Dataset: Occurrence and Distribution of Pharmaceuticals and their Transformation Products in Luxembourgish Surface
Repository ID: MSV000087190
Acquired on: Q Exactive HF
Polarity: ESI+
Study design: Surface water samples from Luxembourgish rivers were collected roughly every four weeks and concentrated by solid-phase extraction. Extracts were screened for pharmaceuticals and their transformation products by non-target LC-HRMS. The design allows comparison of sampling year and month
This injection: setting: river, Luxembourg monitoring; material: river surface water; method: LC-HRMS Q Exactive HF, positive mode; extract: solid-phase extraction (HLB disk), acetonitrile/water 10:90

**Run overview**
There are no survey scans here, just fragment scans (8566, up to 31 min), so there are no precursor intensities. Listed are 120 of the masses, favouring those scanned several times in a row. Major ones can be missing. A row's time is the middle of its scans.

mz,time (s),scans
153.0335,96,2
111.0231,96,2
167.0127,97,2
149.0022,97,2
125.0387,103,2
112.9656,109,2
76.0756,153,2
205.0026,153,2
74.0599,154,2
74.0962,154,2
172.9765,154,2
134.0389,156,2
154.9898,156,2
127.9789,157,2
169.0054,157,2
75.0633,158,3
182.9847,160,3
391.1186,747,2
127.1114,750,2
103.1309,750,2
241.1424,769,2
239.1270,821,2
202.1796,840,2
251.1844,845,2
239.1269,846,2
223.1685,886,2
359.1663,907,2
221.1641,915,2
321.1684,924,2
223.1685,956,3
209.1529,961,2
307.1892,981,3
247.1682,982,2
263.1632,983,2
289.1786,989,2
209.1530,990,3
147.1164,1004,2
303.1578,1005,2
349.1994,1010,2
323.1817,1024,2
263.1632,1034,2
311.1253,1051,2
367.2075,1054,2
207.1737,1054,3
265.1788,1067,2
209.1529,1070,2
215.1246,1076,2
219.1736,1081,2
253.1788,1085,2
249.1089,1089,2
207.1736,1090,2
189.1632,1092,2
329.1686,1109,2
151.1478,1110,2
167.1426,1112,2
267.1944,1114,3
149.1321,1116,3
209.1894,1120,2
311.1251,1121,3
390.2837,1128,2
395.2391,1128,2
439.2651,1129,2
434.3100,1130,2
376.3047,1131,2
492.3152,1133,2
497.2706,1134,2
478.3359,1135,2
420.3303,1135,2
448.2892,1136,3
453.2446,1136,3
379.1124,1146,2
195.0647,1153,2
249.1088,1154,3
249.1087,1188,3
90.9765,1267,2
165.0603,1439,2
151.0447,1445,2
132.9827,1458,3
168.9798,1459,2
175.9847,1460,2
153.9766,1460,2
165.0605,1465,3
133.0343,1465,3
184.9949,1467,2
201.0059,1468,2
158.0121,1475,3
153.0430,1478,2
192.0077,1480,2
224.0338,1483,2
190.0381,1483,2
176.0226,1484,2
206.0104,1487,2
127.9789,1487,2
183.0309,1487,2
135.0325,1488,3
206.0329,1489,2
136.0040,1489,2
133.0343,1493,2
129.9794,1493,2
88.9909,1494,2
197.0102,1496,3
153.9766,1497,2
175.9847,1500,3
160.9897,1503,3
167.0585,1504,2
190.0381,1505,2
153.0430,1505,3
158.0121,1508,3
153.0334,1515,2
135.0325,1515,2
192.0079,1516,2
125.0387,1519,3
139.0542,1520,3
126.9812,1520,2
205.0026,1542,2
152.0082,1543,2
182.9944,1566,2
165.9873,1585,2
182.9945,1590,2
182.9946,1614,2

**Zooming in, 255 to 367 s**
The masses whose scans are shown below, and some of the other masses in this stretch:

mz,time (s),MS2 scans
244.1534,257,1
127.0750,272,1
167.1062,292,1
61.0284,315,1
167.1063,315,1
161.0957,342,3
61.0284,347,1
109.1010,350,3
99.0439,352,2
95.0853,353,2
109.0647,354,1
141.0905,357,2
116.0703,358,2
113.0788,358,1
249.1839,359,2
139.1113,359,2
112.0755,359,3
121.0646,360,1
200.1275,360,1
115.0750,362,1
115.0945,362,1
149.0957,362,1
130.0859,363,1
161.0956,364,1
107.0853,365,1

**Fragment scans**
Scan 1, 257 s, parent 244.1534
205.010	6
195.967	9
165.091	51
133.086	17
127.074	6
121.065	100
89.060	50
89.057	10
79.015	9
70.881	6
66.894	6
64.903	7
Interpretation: [M+NH4]+ of C12H18O4; a weak lead is 2-[2-(2-phenoxyethoxy)ethoxy]ethanol, OCCOCCOCCOc1ccccc1 or something close to it.
Peak assignments: 165.091: C10H13O2+; 133.086: C6H13O3+; 127.074: C7H11O2+; 121.065: C8H9O+; 89.060: C4H9O2+
Possible structures for C12H18O4 [M+NH4]+ (probability): 2-[2-(2-phenoxyethoxy)ethoxy]ethanol, OCCOCCOCCOc1ccccc1 41%; not listed 59%

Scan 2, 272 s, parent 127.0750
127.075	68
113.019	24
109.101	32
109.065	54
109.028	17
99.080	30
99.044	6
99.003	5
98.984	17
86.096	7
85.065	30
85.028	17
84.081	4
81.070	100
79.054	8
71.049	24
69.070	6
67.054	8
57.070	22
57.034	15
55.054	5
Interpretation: Ion C7H11O2+, likely [M+H]+ of C7H10O2; structure open.
Peak assignments: 127.075: precursor; 109.065: C7H9O+ loss of H2O; 99.080: C6H11O+ loss of CO; 99.044: C5H7O2+ loss of C2H4; 85.065: C5H9O+ loss of C2H2O; 85.028: C4H5O2+ loss of C3H6; 81.070: C6H9+ loss of CH2O2; 79.054: C6H7+ loss of CH4O2; 71.049: C4H7O+ loss of C3H4O; 69.070: C5H9+ loss of C2H2O2; 67.054: C5H7+ loss of C2H4O2; 57.070: C4H9+ loss of C3H2O2; 57.034: C3H5O+ loss of C4H6O; 55.054: C4H7+ loss of C3H4O2
Possible structures for C7H10O2 [M+H]+ (probability): 5-methylhex-4-ene-2,3-dione, CC(=O)C(=O)C=C(C)C 12%; 2-oxohept-3-enal, CCCC=CC(=O)C=O 6%; CC1CC(C)C(=O)C1=O 6%; 2-methylhex-2-enedial, CC(C=O)=CCCC=O 5%; not listed 71%

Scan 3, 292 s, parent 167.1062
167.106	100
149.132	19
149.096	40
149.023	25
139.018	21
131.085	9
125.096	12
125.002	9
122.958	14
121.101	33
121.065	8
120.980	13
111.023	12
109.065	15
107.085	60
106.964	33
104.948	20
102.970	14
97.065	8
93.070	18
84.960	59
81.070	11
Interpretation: Ion formula C10H15O2+; adduct and structure open. Another ion of the same compound would help confirm this.

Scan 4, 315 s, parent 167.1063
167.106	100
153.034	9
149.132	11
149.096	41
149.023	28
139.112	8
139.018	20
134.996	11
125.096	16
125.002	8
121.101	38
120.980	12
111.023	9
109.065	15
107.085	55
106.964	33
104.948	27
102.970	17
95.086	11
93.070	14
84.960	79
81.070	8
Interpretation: Ion formula C10H15O2+; adduct and structure open. Another ion of the same compound would help confirm this.

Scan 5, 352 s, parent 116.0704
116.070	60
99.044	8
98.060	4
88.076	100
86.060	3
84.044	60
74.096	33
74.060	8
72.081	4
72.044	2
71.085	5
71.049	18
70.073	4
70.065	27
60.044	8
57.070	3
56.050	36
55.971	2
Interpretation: Ion formula C5H10NO2+; adduct and structure open.
Peak assignments: 116.070: precursor; 99.044: C5H7O2+ loss of NH3; 88.076: C4H10NO+ loss of CO; 84.044: C4H6NO+ loss of CH4O; 74.060: C3H8NO+ loss of C2H2O; 72.081: C4H10N+ loss of CO2; 71.049: C4H7O+ loss of CH3NO; 70.065: C4H8N+ loss of CH2O2; 60.044: C2H6NO+ loss of C3H4O; 56.050: C3H6N+ loss of C2H4O2

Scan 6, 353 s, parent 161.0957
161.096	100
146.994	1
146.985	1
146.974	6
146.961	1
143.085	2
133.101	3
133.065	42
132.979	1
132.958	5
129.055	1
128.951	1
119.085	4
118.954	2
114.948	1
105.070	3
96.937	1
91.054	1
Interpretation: Ion formula C11H13O+; adduct and structure open.
Peak assignments: 161.096: precursor; 143.085: C11H11+ loss of H2O; 133.101: C10H13+ loss of CO; 133.065: C9H9O+ loss of C2H4; 119.085: C9H11+ loss of C2H2O; 105.070: C8H9+ loss of C3H4O

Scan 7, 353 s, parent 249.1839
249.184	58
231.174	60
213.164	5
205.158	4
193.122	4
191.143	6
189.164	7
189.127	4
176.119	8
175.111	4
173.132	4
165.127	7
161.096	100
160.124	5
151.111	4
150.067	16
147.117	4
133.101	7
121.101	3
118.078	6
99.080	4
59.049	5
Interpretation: Tentative composition C16H25O2+.
Peak assignments: 249.184: precursor; 231.174: C16H23O+ loss of H2O; 213.164: C16H21+ loss of 2 H2O; 191.143: C13H19O+ loss of C3H6O; 189.164: C14H21+ loss of C2H4O2; 189.127: C13H17O+ loss of C3H8O; 175.111: C12H15O+ loss of C4H10O; 165.127: C11H17O+ loss of C5H8O; 161.096: C11H13O+ loss of C5H12O; 150.067: C9H10O2+•; 147.117: C11H15+; 133.101: C10H13+; 59.049: C3H7O+

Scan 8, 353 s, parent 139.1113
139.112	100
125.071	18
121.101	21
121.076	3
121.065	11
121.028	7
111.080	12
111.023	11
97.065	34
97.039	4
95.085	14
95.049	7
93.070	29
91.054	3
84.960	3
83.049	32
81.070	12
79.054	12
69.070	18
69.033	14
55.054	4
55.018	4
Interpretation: Ion formula C9H15O+; adduct and structure open.
Peak assignments: 139.112: precursor; 121.101: C9H13+ loss of H2O; 111.080: C7H11O+ loss of C2H4; 97.065: C6H9O+ loss of C3H6; 95.085: C7H11+ loss of C2H4O; 95.049: C6H7O+ loss of C3H8; 93.070: C7H9+ loss of C2H6O; 91.054: C7H7+; 83.049: C5H7O+ loss of C4H8; 81.070: C6H9+ loss of C3H6O; 79.054: C6H7+ loss of C3H8O; 69.070: C5H9+ loss of C4H6O; 69.033: C4H5O+ loss of C5H10; 55.054: C4H7+ loss of C5H8O; 55.018: C3H3O+ loss of C6H12

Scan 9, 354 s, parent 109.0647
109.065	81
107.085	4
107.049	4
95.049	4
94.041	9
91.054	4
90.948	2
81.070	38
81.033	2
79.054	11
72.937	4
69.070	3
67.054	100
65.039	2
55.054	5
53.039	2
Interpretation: Ion formula C7H9O+; adduct and structure open.
Peak assignments: 109.065: precursor; 91.054: C7H7+ loss of H2O; 81.070: C6H9+ loss of CO; 79.054: C6H7+ loss of CH2O; 67.054: C5H7+ loss of C2H2O; 55.054: C4H7+ loss of C3H2O

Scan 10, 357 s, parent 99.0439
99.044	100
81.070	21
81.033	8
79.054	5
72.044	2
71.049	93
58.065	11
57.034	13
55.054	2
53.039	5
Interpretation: Ion formula C5H7O2+; adduct and structure open.
Peak assignments: 99.044: precursor; 81.033: C5H5O+ loss of H2O; 71.049: C4H7O+ loss of CO; 57.034: C3H5O+ loss of C2H2O; 53.039: C4H5+ loss of CH2O2

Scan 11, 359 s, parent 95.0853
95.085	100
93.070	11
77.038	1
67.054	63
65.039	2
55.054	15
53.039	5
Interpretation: Ion formula C7H11+; adduct and structure open.
Peak assignments: 95.085: precursor; 67.054: C5H7+ loss of C2H4; 55.054: C4H7+ loss of C3H4; 53.039: C4H5+ loss of C3H6

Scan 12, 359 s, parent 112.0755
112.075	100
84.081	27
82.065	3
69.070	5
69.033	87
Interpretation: Ion formula C6H10NO+; adduct and structure open. Class: Pyrrolidines.
Peak assignments: 112.075: precursor; 84.081: C5H10N+ loss of CO; 69.070: C5H9+ loss of HNCO; 69.033: C4H5O+ loss of C2H5N

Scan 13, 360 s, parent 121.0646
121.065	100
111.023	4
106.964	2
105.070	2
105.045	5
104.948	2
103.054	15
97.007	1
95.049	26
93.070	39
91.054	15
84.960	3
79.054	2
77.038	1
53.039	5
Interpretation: Ion formula C8H9O+; adduct and structure open.
Peak assignments: 121.065: precursor; 103.054: C8H7+ loss of H2O; 95.049: C6H7O+ loss of C2H2; 93.070: C7H9+ loss of CO; 91.054: C7H7+ loss of CH2O; 79.054: C6H7+ loss of C2H2O; 53.039: C4H5+ loss of C4H4O

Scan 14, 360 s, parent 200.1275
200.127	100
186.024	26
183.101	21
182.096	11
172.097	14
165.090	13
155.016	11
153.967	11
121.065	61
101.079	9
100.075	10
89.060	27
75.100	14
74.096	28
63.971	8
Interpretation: Ion formula C10H18NO3+; adduct and structure open. Class: Phenol ethers.
Peak assignments: 200.127: precursor; 183.101: C10H15O3+ loss of NH3; 172.097: C8H14NO3+ loss of C2H4; 165.090: C10H13O2+ loss of H2O + NH3; 121.065: C8H9O+; 89.060: C4H9O2+

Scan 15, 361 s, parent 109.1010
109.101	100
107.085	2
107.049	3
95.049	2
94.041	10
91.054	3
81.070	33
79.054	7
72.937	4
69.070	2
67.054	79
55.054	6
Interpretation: Ion formula C8H13+; adduct and structure open.
Peak assignments: 109.101: precursor; 81.070: C6H9+ loss of C2H4; 79.054: C6H7+ loss of C2H6; 67.054: C5H7+ loss of C3H6; 55.054: C4H7+ loss of C4H6

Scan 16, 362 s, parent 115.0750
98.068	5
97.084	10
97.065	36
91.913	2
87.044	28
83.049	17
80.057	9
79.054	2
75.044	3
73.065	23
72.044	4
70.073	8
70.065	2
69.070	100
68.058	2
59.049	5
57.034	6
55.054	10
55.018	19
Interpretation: Ion C6H11O2+, likely [M+H]+ of C6H10O2; structure open.
Peak assignments: 97.065: C6H9O+ loss of H2O; 87.044: C4H7O2+ loss of C2H4; 83.049: C5H7O+ loss of CH4O; 73.065: C4H9O+ loss of C2H2O; 69.070: C5H9+ loss of CH2O2; 59.049: C3H7O+ loss of C3H4O; 57.034: C3H5O+ loss of C3H6O; 55.054: C4H7+ loss of C2H4O2; 55.018: C3H3O+ loss of C3H8O
Possible structures for C6H10O2 [M+H]+ (probability): Caprolactone, O=C1CCCCCO1 26%; 3-hexenoic acid, CCC=CCC(=O)O 9%; 5-Hexanolide, CC1CCCC(=O)O1 4%; 4-Methyl-2-pentenoic acid, CC(C)C=CC(=O)O 4%; not listed 57%

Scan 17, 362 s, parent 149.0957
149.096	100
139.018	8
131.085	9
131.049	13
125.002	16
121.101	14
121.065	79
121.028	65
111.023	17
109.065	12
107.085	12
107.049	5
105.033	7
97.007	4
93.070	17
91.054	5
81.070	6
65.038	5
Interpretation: Ion formula C10H13O+; adduct and structure open.
Peak assignments: 149.096: precursor; 131.085: C10H11+ loss of H2O; 121.101: C9H13+ loss of CO; 121.065: C8H9O+ loss of C2H4; 109.065: C7H9O+ loss of C3H4; 107.085: C8H11+ loss of C2H2O; 107.049: C7H7O+ loss of C3H6; 105.033: C7H5O+ loss of C3H8; 93.070: C7H9+ loss of C3H4O; 91.054: C7H7+ loss of C3H6O; 81.070: C6H9+ loss of C4H4O; 65.038: C5H5+ loss of C5H8O

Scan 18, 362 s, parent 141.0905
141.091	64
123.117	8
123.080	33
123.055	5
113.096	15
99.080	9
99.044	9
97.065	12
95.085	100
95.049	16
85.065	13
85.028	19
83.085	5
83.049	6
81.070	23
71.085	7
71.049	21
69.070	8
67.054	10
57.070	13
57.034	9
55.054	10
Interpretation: Ion formula C8H13O2+; adduct and structure open.
Peak assignments: 141.091: precursor; 123.080: C8H11O+ loss of H2O; 113.096: C7H13O+ loss of CO; 99.080: C6H11O+ loss of C2H2O; 99.044: C5H7O2+ loss of C3H6; 97.065: C6H9O+ loss of C2H4O; 95.085: C7H11+ loss of CH2O2; 95.049: C6H7O+ loss of C2H6O; 85.065: C5H9O+ loss of C3H4O; 85.028: C4H5O2+ loss of C4H8; 83.085: C6H11+ loss of C2H2O2; 83.049: C5H7O+ loss of C3H6O; 81.070: C6H9+ loss of C2H4O2; 71.085: C5H11+ loss of C3H2O2; 71.049: C4H7O+ loss of C4H6O; 69.070: C5H9+ loss of C3H4O2; 67.054: C5H7+ loss of C3H6O2; 57.070: C4H9+ loss of C4H4O2; 57.034: C3H5O+ loss of C5H8O; 55.054: C4H7+ loss of C4H6O2
Possible structures (probability): 2-methylhept-2-enedial, CC(C=O)=CCCCC=O as [M+H]+ 9%; 2-butylbut-2-enedial, CCCCC(C=O)=CC=O as [M+H]+ 5%; 2-pentylidenepropanedial, CCCCC=C(C=O)C=O as [M+H]+ 4%; 4-oxo-oct-2-enal, CCCCC(=O)C=CC=O as [M+H]+ 3%; 4-keto-n-caprylic acid, CCCCC(=O)CCC(=O)O as [M+H-H2O]+ 3%; not listed 76%

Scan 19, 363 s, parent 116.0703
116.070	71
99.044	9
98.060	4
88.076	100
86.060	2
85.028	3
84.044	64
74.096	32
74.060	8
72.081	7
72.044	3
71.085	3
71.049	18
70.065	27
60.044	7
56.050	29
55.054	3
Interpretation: Ion C5H10NO2+, likely [M+H]+ of C5H9NO2; structure open.
Peak assignments: 116.070: precursor; 99.044: C5H7O2+ loss of NH3; 98.060: C5H8NO+ loss of H2O; 88.076: C4H10NO+ loss of CO; 84.044: C4H6NO+ loss of CH4O; 74.060: C3H8NO+ loss of C2H2O; 72.081: C4H10N+ loss of CO2; 71.049: C4H7O+ loss of CH3NO; 70.065: C4H8N+ loss of CH2O2; 60.044: C2H6NO+ loss of C3H4O; 56.050: C3H6N+ loss of C2H4O2

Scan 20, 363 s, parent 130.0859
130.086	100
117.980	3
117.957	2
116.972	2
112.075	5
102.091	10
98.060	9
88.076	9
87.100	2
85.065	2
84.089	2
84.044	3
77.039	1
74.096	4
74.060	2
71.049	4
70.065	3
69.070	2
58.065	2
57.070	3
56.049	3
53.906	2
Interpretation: Ion formula C6H12NO2+; adduct and structure open.
Peak assignments: 130.086: precursor; 112.075: C6H10NO+ loss of H2O; 102.091: C5H12NO+ loss of CO; 98.060: C5H8NO+ loss of CH4O; 88.076: C4H10NO+ loss of C2H2O; 85.065: C5H9O+ loss of CH3NO; 84.044: C4H6NO+ loss of C2H6O; 77.039: C6H5+ loss of 2 H2O + NH3; 74.096: C4H12N+ loss of C2O2; 74.060: C3H8NO+ loss of C3H4O; 71.049: C4H7O+ loss of C2H5NO; 70.065: C4H8N+ loss of C2H4O2; 69.070: C5H9+ loss of CH3NO2; 58.065: C3H8N+ loss of C3H4O2; 57.070: C4H9+ loss of C2H3NO2; 56.049: C3H6N+ loss of C3H6O2

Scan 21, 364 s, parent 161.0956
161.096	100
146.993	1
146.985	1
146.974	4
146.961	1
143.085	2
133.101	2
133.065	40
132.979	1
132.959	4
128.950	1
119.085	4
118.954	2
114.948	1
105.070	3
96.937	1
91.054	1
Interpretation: Ion formula C11H13O+; adduct and structure open.
Peak assignments: 161.096: precursor; 143.085: C11H11+ loss of H2O; 133.101: C10H13+ loss of CO; 133.065: C9H9O+ loss of C2H4; 119.085: C9H11+ loss of C2H2O; 105.070: C8H9+ loss of C3H4O

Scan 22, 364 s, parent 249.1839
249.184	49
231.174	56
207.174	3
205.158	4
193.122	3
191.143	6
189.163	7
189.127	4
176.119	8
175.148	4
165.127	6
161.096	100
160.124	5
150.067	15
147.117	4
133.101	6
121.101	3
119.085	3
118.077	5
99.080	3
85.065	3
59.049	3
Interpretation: Tentative composition C16H25O2+.
Peak assignments: 249.184: precursor; 231.174: C16H23O+ loss of H2O; 191.143: C13H19O+ loss of C3H6O; 189.163: C14H21+ loss of C2H4O2; 175.148: C13H19+ loss of C3H6O2; 165.127: C11H17O+ loss of C5H8O; 161.096: C11H13O+ loss of C5H12O; 150.067: C9H10O2+•; 133.101: C10H13+

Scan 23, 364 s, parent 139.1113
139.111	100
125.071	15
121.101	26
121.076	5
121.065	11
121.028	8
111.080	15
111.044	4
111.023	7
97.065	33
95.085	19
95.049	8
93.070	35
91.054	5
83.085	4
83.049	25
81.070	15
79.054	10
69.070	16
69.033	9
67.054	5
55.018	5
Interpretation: Ion formula C9H15O+; adduct and structure open.
Peak assignments: 139.111: precursor; 121.101: C9H13+ loss of H2O; 111.080: C7H11O+ loss of C2H4; 97.065: C6H9O+ loss of C3H6; 95.085: C7H11+ loss of C2H4O; 95.049: C6H7O+ loss of C3H8; 93.070: C7H9+ loss of C2H6O; 91.054: C7H7+; 83.085: C6H11+ loss of C3H4O; 83.049: C5H7O+ loss of C4H8; 81.070: C6H9+ loss of C3H6O; 79.054: C6H7+ loss of C3H8O; 69.070: C5H9+ loss of C4H6O; 69.033: C4H5O+ loss of C5H10; 67.054: C5H7+ loss of C4H8O; 55.018: C3H3O+ loss of C6H12

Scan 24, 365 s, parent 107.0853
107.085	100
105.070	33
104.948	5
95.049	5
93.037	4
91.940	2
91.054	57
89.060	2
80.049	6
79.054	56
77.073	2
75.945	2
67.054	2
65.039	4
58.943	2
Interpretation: Ion formula C8H11+; adduct and structure open.
Peak assignments: 107.085: precursor; 91.054: C7H7+ loss of CH4; 79.054: C6H7+ loss of C2H4; 65.039: C5H5+ loss of C3H6
Possible structures for C8H12O [M+H-H2O]+ (probability): 2,5-dimethylcyclohexa-2,4-dien-1-ol, CC1=CC=C(C)C(O)C1 7%; 1,5-dimethylcyclohexa-2,4-dien-1-ol, CC1=CC=CC(C)(O)C1 6%; 1,4-dimethylcyclohexa-2,4-dien-1-ol, CC1=CCC(C)(O)C=C1 5%; not listed 82%

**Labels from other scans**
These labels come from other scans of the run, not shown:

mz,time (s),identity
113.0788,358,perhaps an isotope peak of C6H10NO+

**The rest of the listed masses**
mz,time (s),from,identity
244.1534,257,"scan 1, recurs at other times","tentatively 2-[2-(2-phenoxyethoxy)ethoxy]ethanol or an isomer, C12H18O4 [M+NH4]+, usually a lab contaminant (perhaps background, or a peak's tail)"
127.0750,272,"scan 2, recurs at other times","probably C7H10O2 [M+H]+ (perhaps background, or a peak's tail)"
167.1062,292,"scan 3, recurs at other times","probably C10H15O2+ (perhaps background, or a peak's tail)"
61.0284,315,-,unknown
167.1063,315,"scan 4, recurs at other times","probably C10H15O2+ (perhaps background, or a peak's tail)"
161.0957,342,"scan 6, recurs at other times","C11H13O+ (perhaps background, or a peak's tail)"
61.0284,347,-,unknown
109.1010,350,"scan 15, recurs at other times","C8H13+ (perhaps background, or a peak's tail)"
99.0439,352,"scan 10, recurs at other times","C5H7O2+ (perhaps background, or a peak's tail)"
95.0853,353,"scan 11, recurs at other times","C7H11+ (perhaps background, or a peak's tail)"
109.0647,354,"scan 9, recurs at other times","C7H9O+ (perhaps background, or a peak's tail)"
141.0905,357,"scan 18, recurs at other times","C8H13O2+ (perhaps background, or a peak's tail)"
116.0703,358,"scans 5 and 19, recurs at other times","probably C5H9NO2 [M+H]+ (perhaps background, or a peak's tail)"
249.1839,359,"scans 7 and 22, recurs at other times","tentatively C16H25O2+ (perhaps background, or a peak's tail)"
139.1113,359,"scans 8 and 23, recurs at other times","C9H15O+ (perhaps background, or a peak's tail)"
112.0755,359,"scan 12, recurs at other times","C6H10NO+ (perhaps background, or a peak's tail)"
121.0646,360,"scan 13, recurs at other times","C8H9O+ (perhaps background, or a peak's tail)"
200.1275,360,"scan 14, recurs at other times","C10H18NO3+ (perhaps background, or a peak's tail)"
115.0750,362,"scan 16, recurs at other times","probably C6H10O2 [M+H]+ (perhaps background, or a peak's tail)"
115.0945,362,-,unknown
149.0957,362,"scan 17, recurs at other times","C10H13O+ (perhaps background, or a peak's tail)"
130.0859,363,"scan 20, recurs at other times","C6H12NO2+ (perhaps background, or a peak's tail)"
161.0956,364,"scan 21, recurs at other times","C11H13O+ (perhaps background, or a peak's tail)"
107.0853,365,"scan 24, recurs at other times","C8H11+ (perhaps background, or a peak's tail)"